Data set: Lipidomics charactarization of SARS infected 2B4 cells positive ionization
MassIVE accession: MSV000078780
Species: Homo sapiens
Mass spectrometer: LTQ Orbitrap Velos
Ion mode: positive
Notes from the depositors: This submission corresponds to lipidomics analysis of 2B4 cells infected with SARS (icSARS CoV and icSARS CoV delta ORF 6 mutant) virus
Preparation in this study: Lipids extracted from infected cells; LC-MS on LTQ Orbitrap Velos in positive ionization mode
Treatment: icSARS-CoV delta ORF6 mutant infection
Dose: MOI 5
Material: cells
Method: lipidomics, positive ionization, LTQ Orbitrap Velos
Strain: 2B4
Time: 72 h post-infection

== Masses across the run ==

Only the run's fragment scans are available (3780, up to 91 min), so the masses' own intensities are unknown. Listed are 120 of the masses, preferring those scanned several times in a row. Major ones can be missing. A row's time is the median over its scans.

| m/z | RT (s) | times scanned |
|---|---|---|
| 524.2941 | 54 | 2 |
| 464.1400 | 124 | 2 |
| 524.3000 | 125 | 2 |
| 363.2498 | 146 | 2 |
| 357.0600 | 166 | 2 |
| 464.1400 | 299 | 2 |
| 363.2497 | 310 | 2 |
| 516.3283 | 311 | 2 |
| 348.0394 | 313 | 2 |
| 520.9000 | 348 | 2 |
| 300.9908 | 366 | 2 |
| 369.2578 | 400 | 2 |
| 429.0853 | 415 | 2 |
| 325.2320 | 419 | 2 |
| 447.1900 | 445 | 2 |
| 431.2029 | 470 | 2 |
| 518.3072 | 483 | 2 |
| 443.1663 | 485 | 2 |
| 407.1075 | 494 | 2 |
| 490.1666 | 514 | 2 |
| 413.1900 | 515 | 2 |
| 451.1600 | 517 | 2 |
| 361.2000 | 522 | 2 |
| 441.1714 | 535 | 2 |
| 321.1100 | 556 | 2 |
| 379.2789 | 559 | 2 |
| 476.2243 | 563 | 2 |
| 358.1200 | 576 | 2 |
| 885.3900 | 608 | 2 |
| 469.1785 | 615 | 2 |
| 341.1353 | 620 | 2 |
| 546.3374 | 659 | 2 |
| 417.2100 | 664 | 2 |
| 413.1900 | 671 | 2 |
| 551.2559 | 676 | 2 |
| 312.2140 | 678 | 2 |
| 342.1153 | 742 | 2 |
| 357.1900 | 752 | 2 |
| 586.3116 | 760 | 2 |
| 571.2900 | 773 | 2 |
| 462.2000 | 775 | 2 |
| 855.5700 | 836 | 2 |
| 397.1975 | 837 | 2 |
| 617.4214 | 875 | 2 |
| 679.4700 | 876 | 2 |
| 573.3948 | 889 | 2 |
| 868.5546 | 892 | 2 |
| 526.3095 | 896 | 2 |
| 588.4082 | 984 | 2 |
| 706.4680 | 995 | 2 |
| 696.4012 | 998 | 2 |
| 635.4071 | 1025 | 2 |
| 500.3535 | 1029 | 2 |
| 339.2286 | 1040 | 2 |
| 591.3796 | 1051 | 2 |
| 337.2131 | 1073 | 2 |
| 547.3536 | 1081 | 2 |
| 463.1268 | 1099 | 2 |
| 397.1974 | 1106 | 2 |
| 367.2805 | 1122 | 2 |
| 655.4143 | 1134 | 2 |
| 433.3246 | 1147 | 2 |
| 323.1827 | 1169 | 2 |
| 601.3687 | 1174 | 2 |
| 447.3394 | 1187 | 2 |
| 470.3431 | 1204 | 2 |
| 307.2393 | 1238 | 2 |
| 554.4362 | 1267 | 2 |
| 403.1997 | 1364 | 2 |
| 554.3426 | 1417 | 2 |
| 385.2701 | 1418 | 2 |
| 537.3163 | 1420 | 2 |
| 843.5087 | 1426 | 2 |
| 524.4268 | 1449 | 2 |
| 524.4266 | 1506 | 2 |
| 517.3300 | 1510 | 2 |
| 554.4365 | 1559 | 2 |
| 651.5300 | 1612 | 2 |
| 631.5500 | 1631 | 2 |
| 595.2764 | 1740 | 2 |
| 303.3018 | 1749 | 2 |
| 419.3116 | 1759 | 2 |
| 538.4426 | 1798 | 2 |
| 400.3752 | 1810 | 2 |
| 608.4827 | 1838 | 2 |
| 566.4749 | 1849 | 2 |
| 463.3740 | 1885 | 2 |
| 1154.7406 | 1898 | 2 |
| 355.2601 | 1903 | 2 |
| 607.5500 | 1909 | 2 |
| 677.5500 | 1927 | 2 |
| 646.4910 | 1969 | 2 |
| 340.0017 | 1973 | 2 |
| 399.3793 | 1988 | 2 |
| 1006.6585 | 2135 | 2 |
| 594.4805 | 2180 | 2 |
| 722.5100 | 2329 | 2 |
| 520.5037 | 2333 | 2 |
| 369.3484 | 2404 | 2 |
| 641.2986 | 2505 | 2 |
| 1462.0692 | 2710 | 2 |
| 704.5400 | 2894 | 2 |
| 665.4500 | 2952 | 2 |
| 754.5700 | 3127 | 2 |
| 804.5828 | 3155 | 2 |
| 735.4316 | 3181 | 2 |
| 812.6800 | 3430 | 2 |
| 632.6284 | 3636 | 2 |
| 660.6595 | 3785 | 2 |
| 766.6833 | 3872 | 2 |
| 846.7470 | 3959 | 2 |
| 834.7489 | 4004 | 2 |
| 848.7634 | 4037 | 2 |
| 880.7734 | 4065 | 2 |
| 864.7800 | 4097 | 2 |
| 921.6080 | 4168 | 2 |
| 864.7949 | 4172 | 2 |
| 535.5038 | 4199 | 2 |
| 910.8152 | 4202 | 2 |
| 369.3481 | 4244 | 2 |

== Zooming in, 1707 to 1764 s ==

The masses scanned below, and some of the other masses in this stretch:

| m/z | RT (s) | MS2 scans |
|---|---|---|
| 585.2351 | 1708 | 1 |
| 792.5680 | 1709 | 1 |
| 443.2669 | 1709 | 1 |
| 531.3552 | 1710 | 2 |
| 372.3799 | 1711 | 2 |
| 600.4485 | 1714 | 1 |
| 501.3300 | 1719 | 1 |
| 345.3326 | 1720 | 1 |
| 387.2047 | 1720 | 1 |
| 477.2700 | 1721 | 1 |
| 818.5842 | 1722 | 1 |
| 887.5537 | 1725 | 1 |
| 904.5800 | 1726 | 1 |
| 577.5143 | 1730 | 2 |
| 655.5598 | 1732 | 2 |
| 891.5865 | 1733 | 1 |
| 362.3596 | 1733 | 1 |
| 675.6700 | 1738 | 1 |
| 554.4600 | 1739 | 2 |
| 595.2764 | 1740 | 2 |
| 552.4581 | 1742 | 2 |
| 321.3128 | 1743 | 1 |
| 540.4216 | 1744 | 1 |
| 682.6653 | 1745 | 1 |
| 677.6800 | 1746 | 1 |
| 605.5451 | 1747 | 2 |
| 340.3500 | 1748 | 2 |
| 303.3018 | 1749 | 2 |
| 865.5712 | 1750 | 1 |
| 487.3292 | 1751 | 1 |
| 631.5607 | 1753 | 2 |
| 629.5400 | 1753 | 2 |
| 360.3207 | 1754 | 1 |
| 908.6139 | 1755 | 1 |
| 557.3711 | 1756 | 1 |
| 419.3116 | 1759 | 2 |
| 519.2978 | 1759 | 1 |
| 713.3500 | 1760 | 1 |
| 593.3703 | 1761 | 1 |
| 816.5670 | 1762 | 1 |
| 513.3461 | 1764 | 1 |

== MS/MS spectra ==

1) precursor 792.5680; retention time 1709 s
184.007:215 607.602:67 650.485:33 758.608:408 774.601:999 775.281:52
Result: Ion formula probably C42H83NO10P+. A better scan would help confirm this. Some main peaks are unassigned, so the spectrum may be mixed.

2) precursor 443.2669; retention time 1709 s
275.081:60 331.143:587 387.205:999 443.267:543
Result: Ion formula probably C27H40O3P+.
Peak assignments:
- m/z 443.267 C27H40O3P+ precursor
- m/z 387.205 C23H32O3P+
- m/z 331.143 C19H24O3P+
- m/z 275.081 C15H16O3P+

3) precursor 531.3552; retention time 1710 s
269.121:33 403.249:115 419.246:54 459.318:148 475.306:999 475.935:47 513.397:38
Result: Ion formula probably C32H52O4P+. A better scan would help confirm this. Some main peaks are unassigned, so the spectrum may be mixed.

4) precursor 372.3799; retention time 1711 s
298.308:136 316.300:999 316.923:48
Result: Ion formula C23H50NO2+; adduct and structure open. A better scan would help confirm this. Some main peaks are unassigned, so the spectrum may be mixed.

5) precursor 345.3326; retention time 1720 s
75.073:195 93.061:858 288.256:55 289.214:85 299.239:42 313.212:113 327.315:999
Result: Ion formula probably C21H45O3+. A better scan would help confirm this. Some main peaks are unassigned, so the spectrum may be mixed.

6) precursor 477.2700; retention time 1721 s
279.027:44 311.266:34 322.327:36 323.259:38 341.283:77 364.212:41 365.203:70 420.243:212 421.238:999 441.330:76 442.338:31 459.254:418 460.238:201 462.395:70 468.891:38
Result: Ion formula probably C29H37N2O4+.

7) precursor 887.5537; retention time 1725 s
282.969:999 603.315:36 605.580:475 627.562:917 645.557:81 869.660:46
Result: Ion formula probably C45H85NaO13P+. A better scan would help confirm this.
Peak assignments:
- m/z 627.562 C40H76NaO3+

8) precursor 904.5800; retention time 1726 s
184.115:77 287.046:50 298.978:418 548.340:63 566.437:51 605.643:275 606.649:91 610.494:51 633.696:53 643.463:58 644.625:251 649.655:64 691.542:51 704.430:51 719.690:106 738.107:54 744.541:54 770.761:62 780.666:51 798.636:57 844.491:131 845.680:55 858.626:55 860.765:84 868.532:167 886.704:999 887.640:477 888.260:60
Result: Ion formula probably C47H87NO13P+. A better scan would help confirm this. Some main peaks are unassigned, so the spectrum may be mixed.

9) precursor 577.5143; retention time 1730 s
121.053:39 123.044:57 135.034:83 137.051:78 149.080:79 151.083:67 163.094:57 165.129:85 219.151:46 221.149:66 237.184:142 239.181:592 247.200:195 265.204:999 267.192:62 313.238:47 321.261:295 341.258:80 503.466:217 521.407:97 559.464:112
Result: Ion formula C37H69O4+; adduct and structure open. A better scan would help confirm this.

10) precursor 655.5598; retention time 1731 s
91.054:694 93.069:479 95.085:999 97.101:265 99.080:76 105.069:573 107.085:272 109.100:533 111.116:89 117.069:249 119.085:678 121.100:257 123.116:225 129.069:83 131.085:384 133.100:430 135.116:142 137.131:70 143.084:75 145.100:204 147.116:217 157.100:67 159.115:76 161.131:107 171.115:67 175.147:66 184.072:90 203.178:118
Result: C43H75O4+; most likely C43H76O5 as [M+H-H2O]+. No structure assigned. Likely class: Glycerolipids.
Peak assignments:
- m/z 203.178 C15H23+
- m/z 175.147 C13H19+
- m/z 171.115 C13H15+
- m/z 161.131 C12H17+
- m/z 159.115 C12H15+
- m/z 157.100 C12H13+
- m/z 147.116 C11H15+
- m/z 145.100 C11H13+
- m/z 143.084 C11H11+
- m/z 137.131 C10H17+
- m/z 135.116 C10H15+
- m/z 133.100 C10H13+
- m/z 131.085 C10H11+
- m/z 129.069 C10H9+
- m/z 123.116 C9H15+
- m/z 121.100 C9H13+
- m/z 119.085 C9H11+
- m/z 117.069 C9H9+
- m/z 111.116 C8H15+
- m/z 109.100 C8H13+
- m/z 107.085 C8H11+
- m/z 105.069 C8H9+
- m/z 99.080 C6H11O+
- m/z 97.101 C7H13+
- m/z 95.085 C7H11+
- m/z 93.069 C7H9+
- m/z 91.054 C7H7+

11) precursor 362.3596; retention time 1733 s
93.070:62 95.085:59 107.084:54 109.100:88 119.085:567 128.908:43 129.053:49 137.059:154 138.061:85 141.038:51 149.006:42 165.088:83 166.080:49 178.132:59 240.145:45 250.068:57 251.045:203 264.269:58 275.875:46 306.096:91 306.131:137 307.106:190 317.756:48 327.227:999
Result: Fragments with one fitting formula: 119.085 C9H11+, 109.100 C8H13+, 107.084 C8H11+, 95.085 C7H11+, 93.070 C7H9+. No formula scored well. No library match.

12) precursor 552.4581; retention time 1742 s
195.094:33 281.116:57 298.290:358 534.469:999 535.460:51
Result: Ion formula probably C33H62NO5+. A better scan would help confirm this.

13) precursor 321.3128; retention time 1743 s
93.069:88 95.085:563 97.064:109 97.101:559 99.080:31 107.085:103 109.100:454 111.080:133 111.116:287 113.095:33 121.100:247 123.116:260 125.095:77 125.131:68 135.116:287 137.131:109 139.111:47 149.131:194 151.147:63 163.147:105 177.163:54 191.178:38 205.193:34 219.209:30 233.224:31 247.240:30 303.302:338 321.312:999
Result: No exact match. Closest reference: Lactobacillic acid, CCCCCCC1CC1CCCCCCCCCC(=O)O ([M+H-H2O]+ 279.2682), shifted by +42.0470 (+C3H6). That gives C22H41O+.
Peak assignments:
- m/z 321.312 C22H41O+ precursor
- m/z 303.302 C22H39+
- m/z 247.240 C18H31+
- m/z 233.224 C17H29+
- m/z 219.209 C16H27+
- m/z 205.193 C15H25+
- m/z 191.178 C14H23+
- m/z 177.163 C13H21+
- m/z 163.147 C12H19+
- m/z 151.147 C11H19+
- m/z 149.131 C11H17+
- m/z 139.111 C9H15O+
- m/z 137.131 C10H17+
- m/z 135.116 C10H15+
- m/z 125.131 C9H17+
- m/z 125.095 C8H13O+
- m/z 123.116 C9H15+
- m/z 121.100 C9H13+
- m/z 113.095 C7H13O+
- m/z 111.116 C8H15+
- m/z 111.080 C7H11O+
- m/z 109.100 C8H13+
- m/z 107.085 C8H11+
- m/z 99.080 C6H11O+
- m/z 97.101 C7H13+
- m/z 97.064 C6H9O+
- m/z 95.085 C7H11+
- m/z 93.069 C7H9+

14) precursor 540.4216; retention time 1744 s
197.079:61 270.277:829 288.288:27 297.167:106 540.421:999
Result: Ion formula probably C31H58NO6+. A better scan would help confirm this.
Peak assignments:
- m/z 540.421 C31H58NO6+ precursor
- m/z 297.167 C16H25O5+
- m/z 270.277 C17H36NO+
- m/z 197.079 C10H13O4+

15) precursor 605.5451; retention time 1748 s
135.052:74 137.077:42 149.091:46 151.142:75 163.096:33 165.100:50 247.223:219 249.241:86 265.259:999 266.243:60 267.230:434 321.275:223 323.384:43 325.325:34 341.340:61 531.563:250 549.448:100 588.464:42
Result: Ion formula probably C39H73O4+.

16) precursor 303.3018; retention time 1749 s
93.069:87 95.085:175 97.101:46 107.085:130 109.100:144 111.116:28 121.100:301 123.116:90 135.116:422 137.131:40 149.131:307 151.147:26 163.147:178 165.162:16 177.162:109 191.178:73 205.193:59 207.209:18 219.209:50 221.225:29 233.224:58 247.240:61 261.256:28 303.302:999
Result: Ion formula C22H39+; adduct and structure open.
Peak assignments:
- m/z 303.302 C22H39+ precursor
- m/z 261.256 C19H33+
- m/z 247.240 C18H31+
- m/z 233.224 C17H29+
- m/z 221.225 C16H29+
- m/z 219.209 C16H27+
- m/z 207.209 C15H27+
- m/z 205.193 C15H25+
- m/z 191.178 C14H23+
- m/z 177.162 C13H21+
- m/z 163.147 C12H19+
- m/z 151.147 C11H19+
- m/z 149.131 C11H17+
- m/z 137.131 C10H17+
- m/z 135.116 C10H15+
- m/z 123.116 C9H15+
- m/z 121.100 C9H13+
- m/z 111.116 C8H15+
- m/z 109.100 C8H13+
- m/z 107.085 C8H11+
- m/z 97.101 C7H13+
- m/z 95.085 C7H11+
- m/z 93.069 C7H9+
Ranked candidates for C22H38 [M+H]+:
- CCC=CCC=CCC=CCC=CCCCCCCCCC (in silico) (0.11)
- not listed (0.89)

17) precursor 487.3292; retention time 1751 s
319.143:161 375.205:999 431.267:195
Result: C30H48O3P+; most likely C30H47O3P as [M+H]+. No structure assigned. Likely class: Benzene and substituted derivatives.
Peak assignments:
- m/z 431.267 C26H40O3P+
- m/z 375.205 C22H32O3P+
- m/z 319.143 C18H24O3P+
Ranked candidates for C30H47O3P [M+H]+:
- CCP(=O)(Oc1ccc(C(C)(C)C)cc1C(C)(C)C)Oc1ccc(C(C)(C)C)cc1C(C)(C)C (in silico) (0.08)
- bis(2,4-ditert-butyl-6-methylphenyl) hydrogen phosphite, Cc1cc(C(C)(C)C)cc(C(C)(C)C)c1OP(O)Oc1c(C)cc(C(C)(C)C)cc1C(C)(C)C (0.06)
- bis(2,4-ditert-butylphenyl) ethyl phosphite, CCOP(Oc1ccc(C(C)(C)C)cc1C(C)(C)C)Oc1ccc(C(C)(C)C)cc1C(C)(C)C (0.04)
- bis(2,6-ditert-butyl-4-methylphenyl) hydrogen phosphite, Cc1cc(C(C)(C)C)c(OP(O)Oc2c(C(C)(C)C)cc(C)cc2C(C)(C)C)c(C(C)(C)C)c1 (0.04)
- not listed (0.78)

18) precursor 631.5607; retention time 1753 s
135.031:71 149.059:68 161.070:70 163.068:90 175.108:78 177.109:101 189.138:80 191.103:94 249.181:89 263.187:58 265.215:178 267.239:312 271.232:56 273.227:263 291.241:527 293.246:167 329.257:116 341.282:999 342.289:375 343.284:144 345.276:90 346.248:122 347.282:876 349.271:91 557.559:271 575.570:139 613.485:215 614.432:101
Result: Ion formula probably C41H75O4+.

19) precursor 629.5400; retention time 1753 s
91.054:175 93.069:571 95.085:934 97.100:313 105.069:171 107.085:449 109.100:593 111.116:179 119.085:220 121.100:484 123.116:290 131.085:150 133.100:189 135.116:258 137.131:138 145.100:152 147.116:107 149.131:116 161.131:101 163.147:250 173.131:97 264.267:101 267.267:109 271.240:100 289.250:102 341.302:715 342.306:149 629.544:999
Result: Ranked ion formulas (unconfirmed): C36H73N2O6+ 0.57. If C36H73N2O6+: fragments: 341.302 C21H41O3+, 289.250 C20H33O+, 271.240 C20H31+, 267.267 C18H35O+, 264.267 C18H34N+, 173.131 C13H17+, 163.147 C12H19+, 161.131 C12H17+, 149.131 C11H17+, 147.116 C11H15+, 145.100 C11H13+, 137.131 C10H17+, 135.116 C10H15+, 133.100 C10H13+, 131.085 C10H11+, 123.116 C9H15+, 121.100 C9H13+, 119.085 C9H11+, 111.116 C8H15+, 109.100 C8H13+, 107.085 C8H11+, 105.069 C8H9+, 97.100 C7H13+, 95.085 C7H11+, 93.069 C7H9+, 91.054 C7H7+. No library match.

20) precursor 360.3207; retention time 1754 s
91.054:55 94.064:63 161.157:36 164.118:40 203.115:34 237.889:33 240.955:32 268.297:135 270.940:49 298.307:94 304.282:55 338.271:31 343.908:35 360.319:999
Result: Fragments with one fitting formula: 94.064 C6H8N+, 91.054 C7H7+. No formula scored well. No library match.

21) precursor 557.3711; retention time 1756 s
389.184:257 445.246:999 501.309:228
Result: Mass differences fit C4H8 to 501.309. Ranked ion formulas (unconfirmed): C34H54O4P+ 0.42. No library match.

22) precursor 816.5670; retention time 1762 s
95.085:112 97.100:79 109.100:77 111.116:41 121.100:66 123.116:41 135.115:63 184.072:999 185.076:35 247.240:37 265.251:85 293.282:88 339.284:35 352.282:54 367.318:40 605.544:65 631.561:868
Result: [M+H]+ of PS 38:2, C44H82NO10P (rule-based lipid annotation).
Peak assignments:
- m/z 631.561 C41H75O4+
- m/z 605.544 C39H73O4+
- m/z 352.282 C21H38NO3+
- m/z 293.282 C20H37O+
- m/z 265.251 C18H33O+
- m/z 135.115 C10H15+
- m/z 123.116 C9H15+
- m/z 121.100 C9H13+
- m/z 111.116 C8H15+
- m/z 109.100 C8H13+
- m/z 97.100 C7H13+
- m/z 95.085 C7H11+

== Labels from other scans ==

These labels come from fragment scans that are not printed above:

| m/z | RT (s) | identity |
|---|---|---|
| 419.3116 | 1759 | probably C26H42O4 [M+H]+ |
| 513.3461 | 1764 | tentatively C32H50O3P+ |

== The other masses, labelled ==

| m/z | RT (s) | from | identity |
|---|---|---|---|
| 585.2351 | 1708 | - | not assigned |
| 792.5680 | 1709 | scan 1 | tentatively C42H83NO10P+ (the spectrum may be mixed) |
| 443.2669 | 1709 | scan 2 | tentatively C27H40O3P+ |
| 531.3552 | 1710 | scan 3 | tentatively C32H52O4P+ (the spectrum may be mixed) |
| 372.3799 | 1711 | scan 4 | probably C23H50NO2+ (the spectrum may be mixed) |
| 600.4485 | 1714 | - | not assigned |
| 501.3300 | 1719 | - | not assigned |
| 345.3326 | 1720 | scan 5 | tentatively C21H45O3+ (the spectrum may be mixed) |
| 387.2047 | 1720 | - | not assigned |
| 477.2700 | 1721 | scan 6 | tentatively C29H37N2O4+ |
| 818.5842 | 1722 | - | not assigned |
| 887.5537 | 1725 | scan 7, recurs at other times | tentatively C45H85NaO13P+ (perhaps background, or a peak's tail) |
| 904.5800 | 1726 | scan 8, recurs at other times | tentatively C47H87NO13P+ (the spectrum may be mixed) (perhaps background, or a peak's tail) |
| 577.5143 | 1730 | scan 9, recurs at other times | probably C37H69O4+ (perhaps background, or a peak's tail) |
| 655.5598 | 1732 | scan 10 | probably C43H76O5 [M+H-H2O]+ |
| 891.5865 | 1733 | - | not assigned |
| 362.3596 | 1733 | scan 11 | not assigned |
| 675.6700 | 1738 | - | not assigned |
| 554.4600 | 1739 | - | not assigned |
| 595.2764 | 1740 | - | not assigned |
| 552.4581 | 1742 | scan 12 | tentatively C33H62NO5+ |
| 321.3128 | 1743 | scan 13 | C22H41O+ |
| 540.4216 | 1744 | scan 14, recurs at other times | tentatively C31H58NO6+ (perhaps background, or a peak's tail) |
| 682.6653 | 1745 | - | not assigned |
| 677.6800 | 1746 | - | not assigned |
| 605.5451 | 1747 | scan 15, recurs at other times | tentatively C39H73O4+ (perhaps background, or a peak's tail) |
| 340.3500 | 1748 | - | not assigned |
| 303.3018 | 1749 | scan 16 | C22H39+ |
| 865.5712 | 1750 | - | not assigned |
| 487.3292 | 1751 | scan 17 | probably C30H47O3P [M+H]+ |
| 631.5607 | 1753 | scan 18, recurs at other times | tentatively C41H75O4+ (perhaps background, or a peak's tail) |
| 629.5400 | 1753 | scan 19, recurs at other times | not assigned (perhaps background, or a peak's tail) |
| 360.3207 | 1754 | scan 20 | not assigned |
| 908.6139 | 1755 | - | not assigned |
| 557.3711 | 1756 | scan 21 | not assigned |
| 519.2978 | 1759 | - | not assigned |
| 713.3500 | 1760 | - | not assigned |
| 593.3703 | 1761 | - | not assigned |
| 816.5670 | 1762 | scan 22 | PS 38:2, C44H82NO10P [M+H]+ |